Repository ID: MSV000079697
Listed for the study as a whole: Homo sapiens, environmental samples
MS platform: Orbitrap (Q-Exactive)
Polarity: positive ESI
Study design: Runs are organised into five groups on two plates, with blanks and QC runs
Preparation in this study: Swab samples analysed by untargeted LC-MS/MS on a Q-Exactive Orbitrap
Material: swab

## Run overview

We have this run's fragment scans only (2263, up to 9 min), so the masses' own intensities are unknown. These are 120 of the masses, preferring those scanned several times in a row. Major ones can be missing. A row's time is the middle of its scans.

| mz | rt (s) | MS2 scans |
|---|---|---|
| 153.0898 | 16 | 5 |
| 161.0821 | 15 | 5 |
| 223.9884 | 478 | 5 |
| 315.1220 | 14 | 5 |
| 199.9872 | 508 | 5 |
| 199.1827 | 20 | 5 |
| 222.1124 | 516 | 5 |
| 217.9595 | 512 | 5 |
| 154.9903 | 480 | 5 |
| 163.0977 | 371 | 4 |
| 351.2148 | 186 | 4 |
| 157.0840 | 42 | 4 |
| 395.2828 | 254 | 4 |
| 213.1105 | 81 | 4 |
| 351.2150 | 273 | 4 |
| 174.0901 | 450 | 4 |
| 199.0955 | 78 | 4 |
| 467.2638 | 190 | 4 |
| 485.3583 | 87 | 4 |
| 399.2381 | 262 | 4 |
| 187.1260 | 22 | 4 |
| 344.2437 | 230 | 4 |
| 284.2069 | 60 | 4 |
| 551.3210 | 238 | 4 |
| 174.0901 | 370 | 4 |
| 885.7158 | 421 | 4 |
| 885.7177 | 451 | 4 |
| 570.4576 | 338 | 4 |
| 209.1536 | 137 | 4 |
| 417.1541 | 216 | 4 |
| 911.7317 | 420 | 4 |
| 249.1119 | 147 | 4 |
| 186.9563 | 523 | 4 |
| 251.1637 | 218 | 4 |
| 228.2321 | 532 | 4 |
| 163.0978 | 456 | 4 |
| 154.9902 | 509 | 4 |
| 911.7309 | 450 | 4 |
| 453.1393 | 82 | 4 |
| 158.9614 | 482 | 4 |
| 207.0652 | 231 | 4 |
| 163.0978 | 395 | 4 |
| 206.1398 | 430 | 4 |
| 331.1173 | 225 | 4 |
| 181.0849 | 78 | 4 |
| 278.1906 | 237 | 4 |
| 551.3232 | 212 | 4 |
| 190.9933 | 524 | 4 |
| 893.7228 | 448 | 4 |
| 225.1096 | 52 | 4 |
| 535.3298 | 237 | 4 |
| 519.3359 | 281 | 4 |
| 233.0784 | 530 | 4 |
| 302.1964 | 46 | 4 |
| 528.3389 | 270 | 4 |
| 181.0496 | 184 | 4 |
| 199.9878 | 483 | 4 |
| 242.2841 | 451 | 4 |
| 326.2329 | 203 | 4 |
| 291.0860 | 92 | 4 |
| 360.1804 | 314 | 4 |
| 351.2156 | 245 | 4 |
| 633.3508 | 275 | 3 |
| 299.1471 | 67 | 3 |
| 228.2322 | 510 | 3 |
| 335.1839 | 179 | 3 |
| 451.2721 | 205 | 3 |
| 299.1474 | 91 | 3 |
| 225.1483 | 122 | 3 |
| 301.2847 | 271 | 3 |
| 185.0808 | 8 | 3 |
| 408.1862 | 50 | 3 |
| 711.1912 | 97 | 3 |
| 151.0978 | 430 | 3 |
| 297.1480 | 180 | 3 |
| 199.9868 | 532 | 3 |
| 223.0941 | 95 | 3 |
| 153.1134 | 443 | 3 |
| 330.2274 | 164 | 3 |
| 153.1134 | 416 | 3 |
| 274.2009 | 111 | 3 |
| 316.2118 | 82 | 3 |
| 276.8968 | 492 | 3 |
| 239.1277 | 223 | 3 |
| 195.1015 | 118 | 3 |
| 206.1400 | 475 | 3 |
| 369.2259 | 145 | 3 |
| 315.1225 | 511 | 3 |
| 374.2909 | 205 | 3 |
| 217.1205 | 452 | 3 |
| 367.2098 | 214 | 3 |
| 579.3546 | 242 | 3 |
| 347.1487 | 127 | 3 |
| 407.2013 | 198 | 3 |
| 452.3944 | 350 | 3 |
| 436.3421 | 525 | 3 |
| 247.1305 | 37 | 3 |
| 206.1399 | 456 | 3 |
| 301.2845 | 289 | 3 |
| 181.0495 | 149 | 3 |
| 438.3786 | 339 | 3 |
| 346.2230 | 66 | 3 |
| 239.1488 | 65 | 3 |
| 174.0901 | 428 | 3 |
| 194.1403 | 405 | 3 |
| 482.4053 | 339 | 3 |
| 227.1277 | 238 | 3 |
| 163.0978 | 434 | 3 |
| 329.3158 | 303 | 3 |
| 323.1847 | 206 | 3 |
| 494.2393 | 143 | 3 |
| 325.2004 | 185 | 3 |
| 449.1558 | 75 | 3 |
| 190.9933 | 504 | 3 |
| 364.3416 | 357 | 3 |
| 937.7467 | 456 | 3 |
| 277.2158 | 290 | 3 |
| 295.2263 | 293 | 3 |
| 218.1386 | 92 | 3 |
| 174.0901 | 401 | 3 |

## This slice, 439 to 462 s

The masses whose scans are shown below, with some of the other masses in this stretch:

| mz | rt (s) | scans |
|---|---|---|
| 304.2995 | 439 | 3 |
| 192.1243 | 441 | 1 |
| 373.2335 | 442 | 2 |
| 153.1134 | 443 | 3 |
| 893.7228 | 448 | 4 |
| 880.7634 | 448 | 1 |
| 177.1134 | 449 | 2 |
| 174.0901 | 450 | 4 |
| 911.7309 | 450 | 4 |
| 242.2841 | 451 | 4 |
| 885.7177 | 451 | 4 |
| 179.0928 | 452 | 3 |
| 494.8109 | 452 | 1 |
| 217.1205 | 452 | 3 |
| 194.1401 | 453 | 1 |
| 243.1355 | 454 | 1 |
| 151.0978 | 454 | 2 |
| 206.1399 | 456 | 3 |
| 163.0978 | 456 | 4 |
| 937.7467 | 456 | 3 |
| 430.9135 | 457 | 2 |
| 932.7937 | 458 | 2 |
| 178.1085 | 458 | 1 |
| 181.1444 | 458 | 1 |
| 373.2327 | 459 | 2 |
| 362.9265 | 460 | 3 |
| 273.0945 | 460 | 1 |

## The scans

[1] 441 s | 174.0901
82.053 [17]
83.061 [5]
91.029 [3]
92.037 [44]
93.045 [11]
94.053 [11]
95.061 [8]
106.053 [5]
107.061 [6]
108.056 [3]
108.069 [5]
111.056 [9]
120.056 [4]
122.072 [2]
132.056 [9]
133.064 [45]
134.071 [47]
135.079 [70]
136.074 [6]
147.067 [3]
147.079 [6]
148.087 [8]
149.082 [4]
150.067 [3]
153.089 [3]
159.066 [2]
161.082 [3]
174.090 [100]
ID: Fragments with one fitting formula: 134.071 C7H8N3+, 132.056 C7H6N3+, 120.056 C6H6N3+, 107.061 C6H7N2+.

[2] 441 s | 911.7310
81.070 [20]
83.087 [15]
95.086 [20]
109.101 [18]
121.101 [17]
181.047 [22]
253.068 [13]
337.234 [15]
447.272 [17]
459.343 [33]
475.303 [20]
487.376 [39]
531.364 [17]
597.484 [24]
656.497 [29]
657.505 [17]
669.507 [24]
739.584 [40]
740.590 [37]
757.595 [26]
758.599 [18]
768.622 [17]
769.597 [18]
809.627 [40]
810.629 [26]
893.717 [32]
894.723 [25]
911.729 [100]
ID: Best ion formula, uncertain: C55H100NaO8+.
Peak assignments: 911.729 = C55H100NaO8+ precursor; 893.717 = C55H98NaO7+ (H2O lost); 809.627 = C49H86NaO7+; 769.597 = C46H82NaO7+; 768.622 = C47H85NaO6+•; 757.595 = C45H82NaO7+; 739.584 = C45H80NaO6+; 669.507 = C40H70NaO6+; 657.505 = C39H70NaO6+; 656.497 = C39H69NaO6+•; 597.484 = C37H66NaO4+; 531.364 = C30H52NaO6+; 487.376 = C29H52NaO4+; 475.303 = C26H44NaO6+; 459.343 = C27H48NaO4+; 447.272 = C24H40NaO6+; 337.234 = C18H34NaO4+; 253.068 = C10H14NaO6+; 181.047 = C7H10NaO4+; 121.101 = C9H13+; 109.101 = C8H13+; 95.086 = C7H11+; 81.070 = C6H9+

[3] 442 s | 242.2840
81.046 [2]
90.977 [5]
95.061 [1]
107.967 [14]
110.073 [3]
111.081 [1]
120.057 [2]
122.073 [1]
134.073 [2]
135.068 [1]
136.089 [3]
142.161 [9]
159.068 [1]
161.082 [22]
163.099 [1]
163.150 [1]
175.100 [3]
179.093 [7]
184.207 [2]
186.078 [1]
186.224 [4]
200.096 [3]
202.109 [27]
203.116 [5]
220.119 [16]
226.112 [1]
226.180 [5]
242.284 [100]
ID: Best ion formula, uncertain: C16H36N+.

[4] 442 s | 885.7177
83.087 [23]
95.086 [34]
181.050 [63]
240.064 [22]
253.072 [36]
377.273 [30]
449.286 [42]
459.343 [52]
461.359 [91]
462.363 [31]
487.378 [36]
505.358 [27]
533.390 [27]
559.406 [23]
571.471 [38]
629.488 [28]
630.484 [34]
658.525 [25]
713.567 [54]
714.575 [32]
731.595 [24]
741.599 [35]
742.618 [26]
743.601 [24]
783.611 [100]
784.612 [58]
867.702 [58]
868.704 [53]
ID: Best ion formula, uncertain: C53H98NaO8+.
Peak assignments: 867.702 = C53H96NaO7+ (H2O lost); 783.611 = C47H84NaO7+; 741.599 = C45H82NaO6+; 714.575 = C43H79NaO6+•; 713.567 = C43H78NaO6+; 630.484 = C37H67NaO6+•; 461.359 = C27H50NaO4+; 459.343 = C27H48NaO4+; 253.072 = C12H13O6+; 240.064 = C11H12O6+•; 181.050 = C9H9O4+; 95.086 = C7H11+

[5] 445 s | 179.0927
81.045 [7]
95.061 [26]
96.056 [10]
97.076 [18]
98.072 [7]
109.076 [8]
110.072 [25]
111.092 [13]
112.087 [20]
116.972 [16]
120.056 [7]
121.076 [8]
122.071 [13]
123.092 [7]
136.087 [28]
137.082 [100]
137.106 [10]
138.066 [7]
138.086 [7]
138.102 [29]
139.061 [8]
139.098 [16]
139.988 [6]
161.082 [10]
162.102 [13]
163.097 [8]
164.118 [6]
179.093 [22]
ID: Likely formula C8H10N4O ([M+H]+, ion C8H11N4O+).
Peak assignments: 179.093 = C8H11N4O+ precursor; 161.082 = C8H9N4+ (H2O lost); 139.061 = C5H7N4O+ (C3H4 lost); 138.066 = C6H8N3O+ (C2H3N lost); 137.082 = C6H9N4+ (C2H2O lost); 136.087 = C7H10N3+ (HNCO lost); 122.071 = C6H8N3+ (C2H3NO lost); 121.076 = C7H9N2+ (CH2N2O lost); 120.056 = C6H6N3+ (C2H5NO lost); 112.087 = C5H10N3+ (C3HNO lost); 111.092 = C6H11N2+ (C2N2O lost); 110.072 = C5H8N3+ (C3H3NO lost); 109.076 = C6H9N2+ (C2H2N2O lost); 98.072 = C4H8N3+ (C4H3NO lost); 97.076 = C5H9N2+ (C3H2N2O lost); 96.056 = C4H6N3+ (C4H5NO lost); 95.061 = C5H7N2+ (C3H4N2O lost); 81.045 = C4H5N2+ (C4H6N2O lost)

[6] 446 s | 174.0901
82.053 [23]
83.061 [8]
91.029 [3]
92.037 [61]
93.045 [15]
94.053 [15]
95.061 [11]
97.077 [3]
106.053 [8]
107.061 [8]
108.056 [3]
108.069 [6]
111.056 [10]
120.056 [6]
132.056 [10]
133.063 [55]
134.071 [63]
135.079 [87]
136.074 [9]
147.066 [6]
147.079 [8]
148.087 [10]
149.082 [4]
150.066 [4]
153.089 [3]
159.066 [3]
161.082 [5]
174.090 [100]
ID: Fragments with one fitting formula: 147.066 C7H7N4+, 134.071 C7H8N3+, 132.056 C7H6N3+, 120.056 C6H6N3+, 107.061 C6H7N2+.

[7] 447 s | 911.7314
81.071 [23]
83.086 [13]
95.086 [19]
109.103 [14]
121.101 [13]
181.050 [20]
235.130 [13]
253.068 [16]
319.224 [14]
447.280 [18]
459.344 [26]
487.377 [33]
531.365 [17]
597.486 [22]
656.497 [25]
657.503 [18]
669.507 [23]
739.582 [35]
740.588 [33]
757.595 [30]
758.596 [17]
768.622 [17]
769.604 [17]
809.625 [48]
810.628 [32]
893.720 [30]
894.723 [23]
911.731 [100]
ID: Best ion formula, uncertain: C55H100NaO8+.
Peak assignments: 911.731 = C55H100NaO8+ precursor; 893.720 = C55H98NaO7+ (H2O lost); 809.625 = C49H86NaO7+; 768.622 = C47H85NaO6+•; 757.595 = C45H82NaO7+; 739.582 = C45H80NaO6+; 669.507 = C40H70NaO6+; 656.497 = C39H69NaO6+•; 531.365 = C30H52NaO6+; 459.344 = C27H48NaO4+; 319.224 = C18H32NaO3+; 253.068 = C10H14NaO6+; 235.130 = C12H20NaO3+; 181.050 = C9H9O4+; 121.101 = C9H13+; 95.086 = C7H11+; 83.086 = C6H11+; 81.071 = C6H9+

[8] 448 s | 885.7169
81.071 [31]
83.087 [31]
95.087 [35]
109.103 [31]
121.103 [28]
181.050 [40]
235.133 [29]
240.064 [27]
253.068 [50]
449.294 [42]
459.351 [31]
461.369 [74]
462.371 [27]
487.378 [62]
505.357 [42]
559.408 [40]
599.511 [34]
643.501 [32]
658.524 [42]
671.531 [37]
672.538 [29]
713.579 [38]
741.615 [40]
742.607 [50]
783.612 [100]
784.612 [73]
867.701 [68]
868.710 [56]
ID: Best ion formula, uncertain: C53H98NaO8+. This ion alone may not settle the call.

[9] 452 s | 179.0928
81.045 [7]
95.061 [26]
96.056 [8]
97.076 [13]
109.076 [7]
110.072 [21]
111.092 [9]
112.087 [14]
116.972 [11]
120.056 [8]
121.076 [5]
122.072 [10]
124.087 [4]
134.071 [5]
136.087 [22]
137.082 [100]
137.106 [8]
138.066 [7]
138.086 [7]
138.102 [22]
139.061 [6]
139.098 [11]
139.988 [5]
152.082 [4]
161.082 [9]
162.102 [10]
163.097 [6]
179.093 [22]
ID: Likely formula C8H10N4O ([M+H]+, ion C8H11N4O+).
Peak assignments: 179.093 = C8H11N4O+ precursor; 161.082 = C8H9N4+ (H2O lost); 152.082 = C7H10N3O+ (HCN lost); 139.061 = C5H7N4O+ (C3H4 lost); 138.066 = C6H8N3O+ (C2H3N lost); 137.082 = C6H9N4+ (C2H2O lost); 136.087 = C7H10N3+ (HNCO lost); 134.071 = C7H8N3+ (CH3NO lost); 124.087 = C6H10N3+ (C2HNO lost); 122.072 = C6H8N3+ (C2H3NO lost); 121.076 = C7H9N2+ (CH2N2O lost); 120.056 = C6H6N3+ (C2H5NO lost); 112.087 = C5H10N3+ (C3HNO lost); 111.092 = C6H11N2+ (C2N2O lost); 110.072 = C5H8N3+ (C3H3NO lost); 109.076 = C6H9N2+ (C2H2N2O lost); 97.076 = C5H9N2+ (C3H2N2O lost); 96.056 = C4H6N3+ (C4H5NO lost); 95.061 = C5H7N2+ (C3H4N2O lost); 81.045 = C4H5N2+ (C4H6N2O lost)

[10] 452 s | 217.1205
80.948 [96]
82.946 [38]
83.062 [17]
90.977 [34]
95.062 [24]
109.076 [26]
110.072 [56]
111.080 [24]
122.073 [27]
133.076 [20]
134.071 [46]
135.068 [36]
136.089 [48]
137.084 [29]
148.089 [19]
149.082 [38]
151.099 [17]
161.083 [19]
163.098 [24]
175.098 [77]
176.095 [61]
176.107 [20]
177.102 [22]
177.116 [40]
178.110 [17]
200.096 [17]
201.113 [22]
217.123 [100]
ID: Fragments with one fitting formula: 163.098 C8H11N4+, 149.082 C7H9N4+, 134.071 C7H8N3+, 109.076 C6H9N2+.

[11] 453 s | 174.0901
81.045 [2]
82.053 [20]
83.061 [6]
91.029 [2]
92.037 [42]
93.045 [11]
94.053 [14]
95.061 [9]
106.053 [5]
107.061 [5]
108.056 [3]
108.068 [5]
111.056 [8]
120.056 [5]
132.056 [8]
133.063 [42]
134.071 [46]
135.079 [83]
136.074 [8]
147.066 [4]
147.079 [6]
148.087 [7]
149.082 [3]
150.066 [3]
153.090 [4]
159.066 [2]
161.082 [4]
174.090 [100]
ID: Fragments with one fitting formula: 134.071 C7H8N3+, 132.056 C7H6N3+, 120.056 C6H6N3+, 107.061 C6H7N2+.

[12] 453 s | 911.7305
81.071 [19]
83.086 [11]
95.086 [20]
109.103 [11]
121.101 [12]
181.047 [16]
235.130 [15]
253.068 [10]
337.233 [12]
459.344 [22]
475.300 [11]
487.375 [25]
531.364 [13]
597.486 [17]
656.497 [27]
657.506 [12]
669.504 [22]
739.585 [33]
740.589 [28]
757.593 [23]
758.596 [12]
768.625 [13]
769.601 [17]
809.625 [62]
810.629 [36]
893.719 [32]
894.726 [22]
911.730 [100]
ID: Best ion formula, uncertain: C55H100NaO8+.
Peak assignments: 911.730 = C55H100NaO8+ precursor; 894.726 = C55H99NaO7+•; 893.719 = C55H98NaO7+ (H2O lost); 809.625 = C49H86NaO7+; 768.625 = C47H85NaO6+•; 757.593 = C45H82NaO7+; 739.585 = C45H80NaO6+; 657.506 = C39H70NaO6+; 656.497 = C39H69NaO6+•; 531.364 = C30H52NaO6+; 487.375 = C29H52NaO4+; 459.344 = C27H48NaO4+; 253.068 = C10H14NaO6+; 235.130 = C12H20NaO3+; 181.047 = C7H10NaO4+; 121.101 = C9H13+; 95.086 = C7H11+; 83.086 = C6H11+

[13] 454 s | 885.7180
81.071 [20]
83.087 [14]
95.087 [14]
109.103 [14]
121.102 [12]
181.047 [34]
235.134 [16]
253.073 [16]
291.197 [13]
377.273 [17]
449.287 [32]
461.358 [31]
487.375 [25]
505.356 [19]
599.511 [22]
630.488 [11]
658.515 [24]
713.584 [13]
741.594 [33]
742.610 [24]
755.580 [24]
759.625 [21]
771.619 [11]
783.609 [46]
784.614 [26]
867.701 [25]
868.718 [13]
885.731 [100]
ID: Best ion formula, uncertain: C53H98NaO8+. This ion alone may not settle the call.

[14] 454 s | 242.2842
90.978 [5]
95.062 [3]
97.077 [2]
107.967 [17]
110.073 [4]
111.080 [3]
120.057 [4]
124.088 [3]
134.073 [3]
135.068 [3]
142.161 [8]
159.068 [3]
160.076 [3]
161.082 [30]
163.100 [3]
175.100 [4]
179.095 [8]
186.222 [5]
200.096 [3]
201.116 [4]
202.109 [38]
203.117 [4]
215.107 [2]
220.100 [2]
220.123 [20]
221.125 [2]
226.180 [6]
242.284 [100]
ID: Best ion formula, uncertain: C16H36N+. Some main peaks are unassigned, so the spectrum may be mixed.

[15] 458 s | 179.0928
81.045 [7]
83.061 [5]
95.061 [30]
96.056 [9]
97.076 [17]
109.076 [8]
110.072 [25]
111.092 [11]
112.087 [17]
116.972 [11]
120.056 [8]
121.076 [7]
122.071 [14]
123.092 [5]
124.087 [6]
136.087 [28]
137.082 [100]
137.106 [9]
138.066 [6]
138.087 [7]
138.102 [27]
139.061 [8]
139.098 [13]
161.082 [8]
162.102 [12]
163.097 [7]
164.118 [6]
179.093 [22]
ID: Likely formula C8H10N4O ([M+H]+, ion C8H11N4O+).
Peak assignments: 179.093 = C8H11N4O+ precursor; 161.082 = C8H9N4+ (H2O lost); 139.061 = C5H7N4O+ (C3H4 lost); 138.066 = C6H8N3O+ (C2H3N lost); 137.082 = C6H9N4+ (C2H2O lost); 136.087 = C7H10N3+ (HNCO lost); 124.087 = C6H10N3+ (C2HNO lost); 122.071 = C6H8N3+ (C2H3NO lost); 121.076 = C7H9N2+ (CH2N2O lost); 120.056 = C6H6N3+ (C2H5NO lost); 112.087 = C5H10N3+ (C3HNO lost); 111.092 = C6H11N2+ (C2N2O lost); 110.072 = C5H8N3+ (C3H3NO lost); 109.076 = C6H9N2+ (C2H2N2O lost); 97.076 = C5H9N2+ (C3H2N2O lost); 96.056 = C4H6N3+ (C4H5NO lost); 95.061 = C5H7N2+ (C3H4N2O lost); 83.061 = C4H7N2+ (C4H4N2O lost); 81.045 = C4H5N2+ (C4H6N2O lost)

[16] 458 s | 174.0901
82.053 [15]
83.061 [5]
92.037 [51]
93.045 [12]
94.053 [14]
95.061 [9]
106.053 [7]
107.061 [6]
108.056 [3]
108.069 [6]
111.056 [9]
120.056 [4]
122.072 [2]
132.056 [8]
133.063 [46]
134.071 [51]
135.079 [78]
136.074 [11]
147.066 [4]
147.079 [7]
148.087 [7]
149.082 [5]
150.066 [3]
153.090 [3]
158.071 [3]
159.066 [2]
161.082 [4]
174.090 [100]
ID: Fragments with one fitting formula: 134.071 C7H8N3+, 132.056 C7H6N3+, 120.056 C6H6N3+, 107.061 C6H7N2+.

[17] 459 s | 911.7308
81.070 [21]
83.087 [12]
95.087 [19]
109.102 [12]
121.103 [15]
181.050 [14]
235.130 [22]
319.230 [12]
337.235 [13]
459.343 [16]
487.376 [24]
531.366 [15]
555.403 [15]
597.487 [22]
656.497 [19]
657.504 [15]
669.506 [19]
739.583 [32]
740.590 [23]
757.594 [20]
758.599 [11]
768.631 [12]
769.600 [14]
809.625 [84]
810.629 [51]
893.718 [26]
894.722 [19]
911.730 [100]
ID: Best ion formula, uncertain: C55H100NaO8+.
Peak assignments: 911.730 = C55H100NaO8+ precursor; 893.718 = C55H98NaO7+ (H2O lost); 809.625 = C49H86NaO7+; 769.600 = C46H82NaO7+; 757.594 = C45H82NaO7+; 739.583 = C45H80NaO6+; 669.506 = C40H70NaO6+; 656.497 = C39H69NaO6+•; 555.403 = C33H56NaO5+; 487.376 = C29H52NaO4+; 337.235 = C18H34NaO4+; 235.130 = C12H20NaO3+; 181.050 = C9H9O4+; 109.102 = C8H13+; 81.070 = C6H9+

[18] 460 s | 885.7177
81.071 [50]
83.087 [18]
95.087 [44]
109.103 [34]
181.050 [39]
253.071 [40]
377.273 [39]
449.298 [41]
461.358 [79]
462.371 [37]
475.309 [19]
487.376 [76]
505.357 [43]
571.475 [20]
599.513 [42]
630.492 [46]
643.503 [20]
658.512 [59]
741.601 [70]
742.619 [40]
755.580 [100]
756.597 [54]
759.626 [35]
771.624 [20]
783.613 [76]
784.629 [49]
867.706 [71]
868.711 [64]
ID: Best ion formula, uncertain: C53H98NaO8+.
Peak assignments: 868.711 = C53H97NaO7+•; 867.706 = C53H96NaO7+ (H2O lost); 783.613 = C47H84NaO7+; 755.580 = C45H80NaO7+; 741.601 = C45H82NaO6+; 658.512 = C39H71NaO6+•; 571.475 = C37H63O4+; 487.376 = C29H52NaO4+; 462.371 = C29H50O4+•; 461.358 = C27H50NaO4+; 253.071 = C12H13O6+; 181.050 = C9H9O4+; 83.087 = C6H11+

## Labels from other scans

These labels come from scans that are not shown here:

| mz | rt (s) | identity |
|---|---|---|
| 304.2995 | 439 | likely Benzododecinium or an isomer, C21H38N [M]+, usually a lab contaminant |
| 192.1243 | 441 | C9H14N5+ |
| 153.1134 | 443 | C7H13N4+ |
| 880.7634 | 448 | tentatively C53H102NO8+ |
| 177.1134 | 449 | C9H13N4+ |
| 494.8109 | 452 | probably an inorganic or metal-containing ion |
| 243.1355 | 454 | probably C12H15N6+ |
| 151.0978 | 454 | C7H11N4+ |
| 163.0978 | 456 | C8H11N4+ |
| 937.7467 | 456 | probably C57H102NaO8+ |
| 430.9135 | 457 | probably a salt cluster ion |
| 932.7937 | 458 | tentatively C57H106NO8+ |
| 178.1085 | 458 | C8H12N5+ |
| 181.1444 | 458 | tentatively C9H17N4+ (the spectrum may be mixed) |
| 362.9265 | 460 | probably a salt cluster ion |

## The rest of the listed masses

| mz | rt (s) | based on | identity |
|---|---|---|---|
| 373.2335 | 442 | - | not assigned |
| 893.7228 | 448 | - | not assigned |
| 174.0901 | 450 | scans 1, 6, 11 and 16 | not assigned |
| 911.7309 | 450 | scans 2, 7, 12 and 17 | tentatively C55H100NaO8+ |
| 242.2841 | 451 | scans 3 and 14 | tentatively C16H36N+ |
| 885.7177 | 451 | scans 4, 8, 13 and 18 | tentatively C53H98NaO8+ |
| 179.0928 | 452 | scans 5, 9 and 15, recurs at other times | probably C8H10N4O [M+H]+ (perhaps background, or a peak's tail) |
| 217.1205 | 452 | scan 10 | not assigned |
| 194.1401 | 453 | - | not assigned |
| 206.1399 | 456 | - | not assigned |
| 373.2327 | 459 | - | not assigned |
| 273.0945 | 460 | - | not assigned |